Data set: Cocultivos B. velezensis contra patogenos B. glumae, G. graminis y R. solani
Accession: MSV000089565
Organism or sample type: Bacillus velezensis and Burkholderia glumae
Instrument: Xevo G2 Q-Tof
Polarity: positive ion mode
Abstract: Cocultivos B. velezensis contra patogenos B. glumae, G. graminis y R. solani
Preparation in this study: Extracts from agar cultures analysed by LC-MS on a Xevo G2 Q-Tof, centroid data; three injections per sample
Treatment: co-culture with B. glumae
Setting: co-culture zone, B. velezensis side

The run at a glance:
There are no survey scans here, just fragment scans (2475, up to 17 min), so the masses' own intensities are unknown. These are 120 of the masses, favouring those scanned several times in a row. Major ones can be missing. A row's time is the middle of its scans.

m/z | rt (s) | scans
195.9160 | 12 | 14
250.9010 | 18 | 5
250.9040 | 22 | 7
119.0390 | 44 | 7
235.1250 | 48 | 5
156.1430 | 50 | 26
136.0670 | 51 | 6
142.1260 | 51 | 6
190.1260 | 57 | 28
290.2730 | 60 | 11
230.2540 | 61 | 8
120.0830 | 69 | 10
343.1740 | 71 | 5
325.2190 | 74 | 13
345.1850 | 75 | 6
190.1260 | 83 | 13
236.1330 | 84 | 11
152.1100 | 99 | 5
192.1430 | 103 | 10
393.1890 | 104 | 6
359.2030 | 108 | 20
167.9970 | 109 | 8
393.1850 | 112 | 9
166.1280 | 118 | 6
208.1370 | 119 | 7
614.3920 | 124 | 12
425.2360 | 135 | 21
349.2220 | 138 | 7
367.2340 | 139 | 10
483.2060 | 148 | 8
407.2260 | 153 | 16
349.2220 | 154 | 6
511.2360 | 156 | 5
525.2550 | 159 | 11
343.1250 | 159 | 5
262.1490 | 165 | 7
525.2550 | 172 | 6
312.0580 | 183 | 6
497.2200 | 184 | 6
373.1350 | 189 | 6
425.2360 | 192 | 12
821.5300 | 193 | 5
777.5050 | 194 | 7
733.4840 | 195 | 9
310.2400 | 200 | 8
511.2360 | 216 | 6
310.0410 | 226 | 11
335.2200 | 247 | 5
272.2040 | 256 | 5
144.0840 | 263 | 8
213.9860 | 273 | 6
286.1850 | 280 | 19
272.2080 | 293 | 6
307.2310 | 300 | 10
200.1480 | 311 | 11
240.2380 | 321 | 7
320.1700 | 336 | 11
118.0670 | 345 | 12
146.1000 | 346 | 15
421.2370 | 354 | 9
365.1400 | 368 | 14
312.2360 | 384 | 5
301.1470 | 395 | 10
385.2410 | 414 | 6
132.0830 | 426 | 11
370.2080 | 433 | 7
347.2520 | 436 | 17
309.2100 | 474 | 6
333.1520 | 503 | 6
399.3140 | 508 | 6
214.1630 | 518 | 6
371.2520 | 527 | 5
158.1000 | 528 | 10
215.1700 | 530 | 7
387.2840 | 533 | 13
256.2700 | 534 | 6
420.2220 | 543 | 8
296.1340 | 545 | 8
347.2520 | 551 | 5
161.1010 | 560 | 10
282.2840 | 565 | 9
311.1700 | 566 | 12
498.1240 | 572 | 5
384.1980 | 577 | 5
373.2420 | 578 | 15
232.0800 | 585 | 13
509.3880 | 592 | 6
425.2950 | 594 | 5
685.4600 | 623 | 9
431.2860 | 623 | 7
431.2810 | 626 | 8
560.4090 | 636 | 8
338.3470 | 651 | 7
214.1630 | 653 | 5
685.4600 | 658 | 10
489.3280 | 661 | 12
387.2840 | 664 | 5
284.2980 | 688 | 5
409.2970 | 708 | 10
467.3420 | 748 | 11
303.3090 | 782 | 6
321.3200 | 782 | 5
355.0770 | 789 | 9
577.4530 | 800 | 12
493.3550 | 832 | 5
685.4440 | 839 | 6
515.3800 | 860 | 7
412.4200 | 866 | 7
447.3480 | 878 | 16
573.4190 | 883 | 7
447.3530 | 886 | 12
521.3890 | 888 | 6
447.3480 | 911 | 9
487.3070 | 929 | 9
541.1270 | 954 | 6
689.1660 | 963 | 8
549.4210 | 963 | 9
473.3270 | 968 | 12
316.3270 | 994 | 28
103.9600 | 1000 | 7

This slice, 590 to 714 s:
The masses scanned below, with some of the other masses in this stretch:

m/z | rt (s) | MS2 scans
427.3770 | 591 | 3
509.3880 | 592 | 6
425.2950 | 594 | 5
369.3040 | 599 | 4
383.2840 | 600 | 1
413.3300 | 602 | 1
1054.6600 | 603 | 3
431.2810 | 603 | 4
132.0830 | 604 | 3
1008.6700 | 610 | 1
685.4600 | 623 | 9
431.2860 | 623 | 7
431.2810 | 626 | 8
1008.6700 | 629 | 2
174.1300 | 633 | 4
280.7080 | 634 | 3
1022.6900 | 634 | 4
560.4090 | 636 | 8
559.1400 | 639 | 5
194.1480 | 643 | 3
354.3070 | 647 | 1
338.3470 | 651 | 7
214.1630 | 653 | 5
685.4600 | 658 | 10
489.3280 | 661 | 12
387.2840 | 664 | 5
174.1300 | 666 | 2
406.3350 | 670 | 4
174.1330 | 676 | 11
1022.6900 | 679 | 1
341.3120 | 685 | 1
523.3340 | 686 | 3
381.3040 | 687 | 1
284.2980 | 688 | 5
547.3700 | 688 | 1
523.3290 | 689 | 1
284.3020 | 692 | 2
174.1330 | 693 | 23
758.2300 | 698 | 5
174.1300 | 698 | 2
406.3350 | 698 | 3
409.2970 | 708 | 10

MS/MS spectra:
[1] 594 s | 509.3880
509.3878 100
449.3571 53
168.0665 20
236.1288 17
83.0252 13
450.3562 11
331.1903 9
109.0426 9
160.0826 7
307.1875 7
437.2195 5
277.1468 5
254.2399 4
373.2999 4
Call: Fragments with one fitting formula: 83.0252 C3H3N2O+.

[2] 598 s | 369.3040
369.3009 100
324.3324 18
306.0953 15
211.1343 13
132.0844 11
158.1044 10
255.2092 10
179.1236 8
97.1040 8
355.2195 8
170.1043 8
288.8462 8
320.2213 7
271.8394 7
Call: Unknown.

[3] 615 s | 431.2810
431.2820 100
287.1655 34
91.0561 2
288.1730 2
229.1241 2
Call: Formula candidates: C26H39O5+, score 0.14.

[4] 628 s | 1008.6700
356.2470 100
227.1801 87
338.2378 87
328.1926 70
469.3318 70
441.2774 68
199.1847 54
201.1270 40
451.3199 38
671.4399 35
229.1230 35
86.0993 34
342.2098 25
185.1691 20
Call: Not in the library, but it fragments like Surfactin B (CC(C)CCCCCCCCC1CC(=O)NC(CCC(=O)O)C(=O)NC(CC(C)C)C(=O)NC(CC(C)C)C(=O)NC(C(C)C)C(=O)NC(CC(=O)O)C(=O)NC(CC(C)C)C(=O)NC(CC(C)C)C(=O)O1) offset by -14.0157 = -CH2. So [M+H]+ of C51H89N7O13. The formula is firmer than the structure.
Peak formulas, by exact mass: 328.1926 C20H26NO3+; 229.1230 C15H17O2+; 227.1801 C17H23+; 201.1270 C12H15N3+•

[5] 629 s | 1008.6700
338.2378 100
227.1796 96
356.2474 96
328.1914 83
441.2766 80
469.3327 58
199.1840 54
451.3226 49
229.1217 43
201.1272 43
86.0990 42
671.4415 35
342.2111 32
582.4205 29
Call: Level 3: related to the [M+H]+ ion of Surfactin B, CC(C)CCCCCCCCC1CC(=O)NC(CCC(=O)O)C(=O)NC(CC(C)C)C(=O)NC(CC(C)C)C(=O)NC(C(C)C)C(=O)NC(CC(=O)O)C(=O)NC(CC(C)C)C(=O)NC(CC(C)C)C(=O)O1, with -CH2 (-14.0157 Da). That gives C51H89N7O13 ([M+H]+). The link is tentative.
Peak formulas, by exact mass: 328.1914 C16H22N7O+; 229.1217 C11H13N6+; 201.1272 C12H15N3+•

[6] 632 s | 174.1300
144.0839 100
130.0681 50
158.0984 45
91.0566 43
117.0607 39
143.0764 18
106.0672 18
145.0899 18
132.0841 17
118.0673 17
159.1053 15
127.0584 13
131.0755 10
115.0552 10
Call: Losses from the precursor: C4H8 to 118.0673, C3H9N to 115.0552, C5H8 to 106.0672. Fragments with one fitting formula: 115.0552 C9H7+.

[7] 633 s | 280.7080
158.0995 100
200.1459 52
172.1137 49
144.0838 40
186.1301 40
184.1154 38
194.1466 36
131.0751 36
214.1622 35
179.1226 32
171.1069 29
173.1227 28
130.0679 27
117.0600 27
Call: No confident match or formula.

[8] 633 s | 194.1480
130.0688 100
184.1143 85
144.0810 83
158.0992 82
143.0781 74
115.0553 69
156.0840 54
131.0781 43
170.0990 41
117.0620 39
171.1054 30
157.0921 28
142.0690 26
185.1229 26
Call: Unassigned.

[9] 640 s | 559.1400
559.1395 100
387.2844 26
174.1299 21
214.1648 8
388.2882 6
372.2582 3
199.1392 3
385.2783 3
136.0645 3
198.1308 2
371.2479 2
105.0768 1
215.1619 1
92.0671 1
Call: Best ion formula, uncertain: C32H24NaO8+. A better scan would help confirm this.

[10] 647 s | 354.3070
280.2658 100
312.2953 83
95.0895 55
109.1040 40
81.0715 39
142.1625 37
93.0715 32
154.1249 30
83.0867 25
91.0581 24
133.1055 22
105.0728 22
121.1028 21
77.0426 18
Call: Losses from the precursor: C2H2O to 312.2953. Fragments with one fitting formula: 121.1028 C9H13+, 83.0867 C6H11+.

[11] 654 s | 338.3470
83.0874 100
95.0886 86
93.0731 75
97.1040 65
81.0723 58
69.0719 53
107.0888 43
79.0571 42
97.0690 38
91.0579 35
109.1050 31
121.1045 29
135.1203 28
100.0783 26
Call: Unknown.

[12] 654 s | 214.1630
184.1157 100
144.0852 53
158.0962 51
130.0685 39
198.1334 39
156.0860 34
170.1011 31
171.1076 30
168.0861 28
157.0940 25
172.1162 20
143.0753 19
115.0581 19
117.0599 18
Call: Losses from the precursor: C3H6 to 172.1162.

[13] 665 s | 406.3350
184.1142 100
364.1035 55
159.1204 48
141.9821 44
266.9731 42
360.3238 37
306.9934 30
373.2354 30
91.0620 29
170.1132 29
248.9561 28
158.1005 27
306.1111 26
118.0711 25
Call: Ion formula C25H44NO3+; adduct and structure open. Some main peaks are unassigned, so the spectrum may be mixed.

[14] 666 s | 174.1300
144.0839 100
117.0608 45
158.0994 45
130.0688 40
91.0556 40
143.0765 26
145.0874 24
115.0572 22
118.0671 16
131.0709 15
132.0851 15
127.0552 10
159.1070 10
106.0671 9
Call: Fragments with one fitting formula: 91.0556 C7H7+. Commonly read as 91.0556 (benzyl or tropylium), though other structures fit.

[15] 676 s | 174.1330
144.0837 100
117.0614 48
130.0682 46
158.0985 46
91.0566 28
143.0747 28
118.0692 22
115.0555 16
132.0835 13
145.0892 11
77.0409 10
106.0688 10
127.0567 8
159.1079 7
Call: Losses from the precursor: C4H8 to 118.0692.

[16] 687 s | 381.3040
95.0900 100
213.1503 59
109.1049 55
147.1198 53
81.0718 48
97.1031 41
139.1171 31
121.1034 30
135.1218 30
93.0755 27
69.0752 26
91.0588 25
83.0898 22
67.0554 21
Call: Best ion formula, uncertain: C23H41O4+. Some main peaks are unassigned, so the spectrum may be mixed.

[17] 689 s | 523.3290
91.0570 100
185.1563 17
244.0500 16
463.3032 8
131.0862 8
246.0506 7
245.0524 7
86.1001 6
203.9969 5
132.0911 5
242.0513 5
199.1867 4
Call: Ion formula C27H48NaO8+; adduct and structure open. A better scan would help confirm this. Some main peaks are unassigned, so the spectrum may be mixed.

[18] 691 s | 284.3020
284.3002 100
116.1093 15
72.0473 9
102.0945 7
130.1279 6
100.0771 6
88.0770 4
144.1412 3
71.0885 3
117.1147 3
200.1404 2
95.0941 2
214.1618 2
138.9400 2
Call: Unknown.

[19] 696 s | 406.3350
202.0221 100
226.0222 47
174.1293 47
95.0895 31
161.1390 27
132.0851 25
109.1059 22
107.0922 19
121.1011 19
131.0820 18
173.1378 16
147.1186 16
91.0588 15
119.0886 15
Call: Ion formula C25H44NO3+; adduct and structure open. Some main peaks are unassigned, so the spectrum may be mixed.

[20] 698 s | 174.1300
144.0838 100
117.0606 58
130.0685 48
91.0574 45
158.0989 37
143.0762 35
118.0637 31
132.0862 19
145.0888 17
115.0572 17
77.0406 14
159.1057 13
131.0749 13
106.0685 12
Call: Best ion formula, uncertain: C12H16N+. May be an in-source fragment. Some main peaks are unassigned, so the spectrum may be mixed.

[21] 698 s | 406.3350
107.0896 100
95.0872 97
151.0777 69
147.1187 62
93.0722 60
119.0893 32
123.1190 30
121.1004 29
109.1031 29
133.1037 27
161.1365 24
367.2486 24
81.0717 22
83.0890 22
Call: Ion formula C25H44NO3+; adduct and structure open. Some main peaks are unassigned, so the spectrum may be mixed.

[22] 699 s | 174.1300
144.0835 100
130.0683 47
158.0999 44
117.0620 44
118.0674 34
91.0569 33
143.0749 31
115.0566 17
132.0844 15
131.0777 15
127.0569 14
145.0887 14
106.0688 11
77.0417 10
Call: Best ion formula, uncertain: C12H16N+. May be an in-source fragment. Some main peaks are unassigned, so the spectrum may be mixed.

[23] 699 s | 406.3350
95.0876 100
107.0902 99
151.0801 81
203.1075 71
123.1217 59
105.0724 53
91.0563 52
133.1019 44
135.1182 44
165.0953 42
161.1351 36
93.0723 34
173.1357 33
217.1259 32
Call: Best ion formula, uncertain: C25H44NO3+. Some main peaks are unassigned, so the spectrum may be mixed.

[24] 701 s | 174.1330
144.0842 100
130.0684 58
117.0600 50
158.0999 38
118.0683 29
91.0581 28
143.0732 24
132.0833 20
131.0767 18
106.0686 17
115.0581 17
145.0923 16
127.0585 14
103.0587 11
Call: Losses from the precursor: C3H9N to 115.0581, C5H8 to 106.0686.

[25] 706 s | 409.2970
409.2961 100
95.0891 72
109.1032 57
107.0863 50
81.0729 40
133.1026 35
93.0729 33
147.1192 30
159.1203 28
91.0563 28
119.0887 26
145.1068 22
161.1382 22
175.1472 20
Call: Best ion formula, uncertain: C24H41O5+. Some main peaks are unassigned, so the spectrum may be mixed.

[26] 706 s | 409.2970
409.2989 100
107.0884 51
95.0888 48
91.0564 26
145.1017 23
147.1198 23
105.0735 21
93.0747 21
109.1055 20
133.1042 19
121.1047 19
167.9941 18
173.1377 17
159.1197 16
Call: Best ion formula, uncertain: C24H41O5+. Some main peaks are unassigned, so the spectrum may be mixed.

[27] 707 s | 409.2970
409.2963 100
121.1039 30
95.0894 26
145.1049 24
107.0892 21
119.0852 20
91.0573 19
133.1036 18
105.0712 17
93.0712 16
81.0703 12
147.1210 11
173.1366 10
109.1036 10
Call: Best ion formula, uncertain: C24H41O5+.

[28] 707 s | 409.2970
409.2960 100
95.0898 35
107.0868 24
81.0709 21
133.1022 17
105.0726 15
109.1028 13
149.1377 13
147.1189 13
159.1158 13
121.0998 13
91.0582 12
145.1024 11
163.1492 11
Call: Best ion formula, uncertain: C24H41O5+. A better scan would help confirm this.

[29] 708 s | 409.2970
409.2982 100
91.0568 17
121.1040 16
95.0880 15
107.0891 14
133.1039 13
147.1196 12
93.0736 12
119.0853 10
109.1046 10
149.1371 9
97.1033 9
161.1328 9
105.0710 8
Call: Best ion formula, uncertain: C24H41O5+.

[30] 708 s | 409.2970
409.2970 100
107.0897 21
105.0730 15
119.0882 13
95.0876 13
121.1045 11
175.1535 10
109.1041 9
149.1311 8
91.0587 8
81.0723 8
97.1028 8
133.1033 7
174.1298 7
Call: Best ion formula, uncertain: C24H41O5+. A better scan would help confirm this.

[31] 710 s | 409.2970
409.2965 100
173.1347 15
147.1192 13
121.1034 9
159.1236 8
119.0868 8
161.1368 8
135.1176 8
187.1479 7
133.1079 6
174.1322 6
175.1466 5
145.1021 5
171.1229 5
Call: Best ion formula, uncertain: C24H41O5+. A better scan would help confirm this.

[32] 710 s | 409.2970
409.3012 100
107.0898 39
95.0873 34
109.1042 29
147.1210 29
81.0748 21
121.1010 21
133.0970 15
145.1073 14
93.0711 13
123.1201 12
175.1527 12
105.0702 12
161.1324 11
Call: Fragments with one fitting formula: 105.0702 C8H9+, 93.0711 C7H9+.

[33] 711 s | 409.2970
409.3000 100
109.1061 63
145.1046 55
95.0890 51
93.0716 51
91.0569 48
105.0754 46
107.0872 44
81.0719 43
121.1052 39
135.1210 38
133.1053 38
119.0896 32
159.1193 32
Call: Best ion formula, uncertain: C24H41O5+. A better scan would help confirm this. Some main peaks are unassigned, so the spectrum may be mixed.

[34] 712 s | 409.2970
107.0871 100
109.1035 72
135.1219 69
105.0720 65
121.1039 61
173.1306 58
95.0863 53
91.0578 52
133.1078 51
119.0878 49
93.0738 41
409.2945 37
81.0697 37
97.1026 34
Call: Best ion formula, uncertain: C24H41O5+. A better scan would help confirm this. Some main peaks are unassigned, so the spectrum may be mixed.

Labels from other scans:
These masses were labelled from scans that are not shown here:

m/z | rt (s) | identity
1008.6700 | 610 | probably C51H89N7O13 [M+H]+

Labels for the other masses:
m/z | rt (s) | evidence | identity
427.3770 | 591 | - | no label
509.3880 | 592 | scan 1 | no label
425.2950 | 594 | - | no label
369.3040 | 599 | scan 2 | no label
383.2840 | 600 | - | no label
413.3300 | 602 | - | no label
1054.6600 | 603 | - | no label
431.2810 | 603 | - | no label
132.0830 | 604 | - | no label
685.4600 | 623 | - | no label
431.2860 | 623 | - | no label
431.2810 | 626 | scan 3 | no label
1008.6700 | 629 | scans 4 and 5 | probably C51H89N7O13 [M+H]+
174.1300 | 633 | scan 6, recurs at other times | no label (perhaps background, or a peak's tail)
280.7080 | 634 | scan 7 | no label
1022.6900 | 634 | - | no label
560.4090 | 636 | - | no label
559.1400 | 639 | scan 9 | tentatively C32H24NaO8+
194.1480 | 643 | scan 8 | no label
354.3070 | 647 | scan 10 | no label
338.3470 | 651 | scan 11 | no label
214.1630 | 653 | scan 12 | no label
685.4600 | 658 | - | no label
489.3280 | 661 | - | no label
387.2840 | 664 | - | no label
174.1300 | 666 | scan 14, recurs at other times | no label (perhaps background, or a peak's tail)
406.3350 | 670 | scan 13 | probably C25H44NO3+ (the spectrum may be mixed)
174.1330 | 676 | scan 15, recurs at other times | no label (perhaps background, or a peak's tail)
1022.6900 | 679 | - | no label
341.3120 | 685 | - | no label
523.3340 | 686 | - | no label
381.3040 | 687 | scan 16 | tentatively C23H41O4+ (the spectrum may be mixed)
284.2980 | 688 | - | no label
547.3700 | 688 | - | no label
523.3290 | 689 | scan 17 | probably C27H48NaO8+ (the spectrum may be mixed)
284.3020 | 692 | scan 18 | no label
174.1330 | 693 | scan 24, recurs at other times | no label (perhaps background, or a peak's tail)
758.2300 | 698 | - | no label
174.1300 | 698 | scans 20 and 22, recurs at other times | tentatively C12H16N+ (the spectrum may be mixed) (perhaps background, or a peak's tail)
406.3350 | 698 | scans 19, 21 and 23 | probably C25H44NO3+ (the spectrum may be mixed)
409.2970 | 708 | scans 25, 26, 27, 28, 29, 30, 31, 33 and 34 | tentatively C24H41O5+ (the spectrum may be mixed)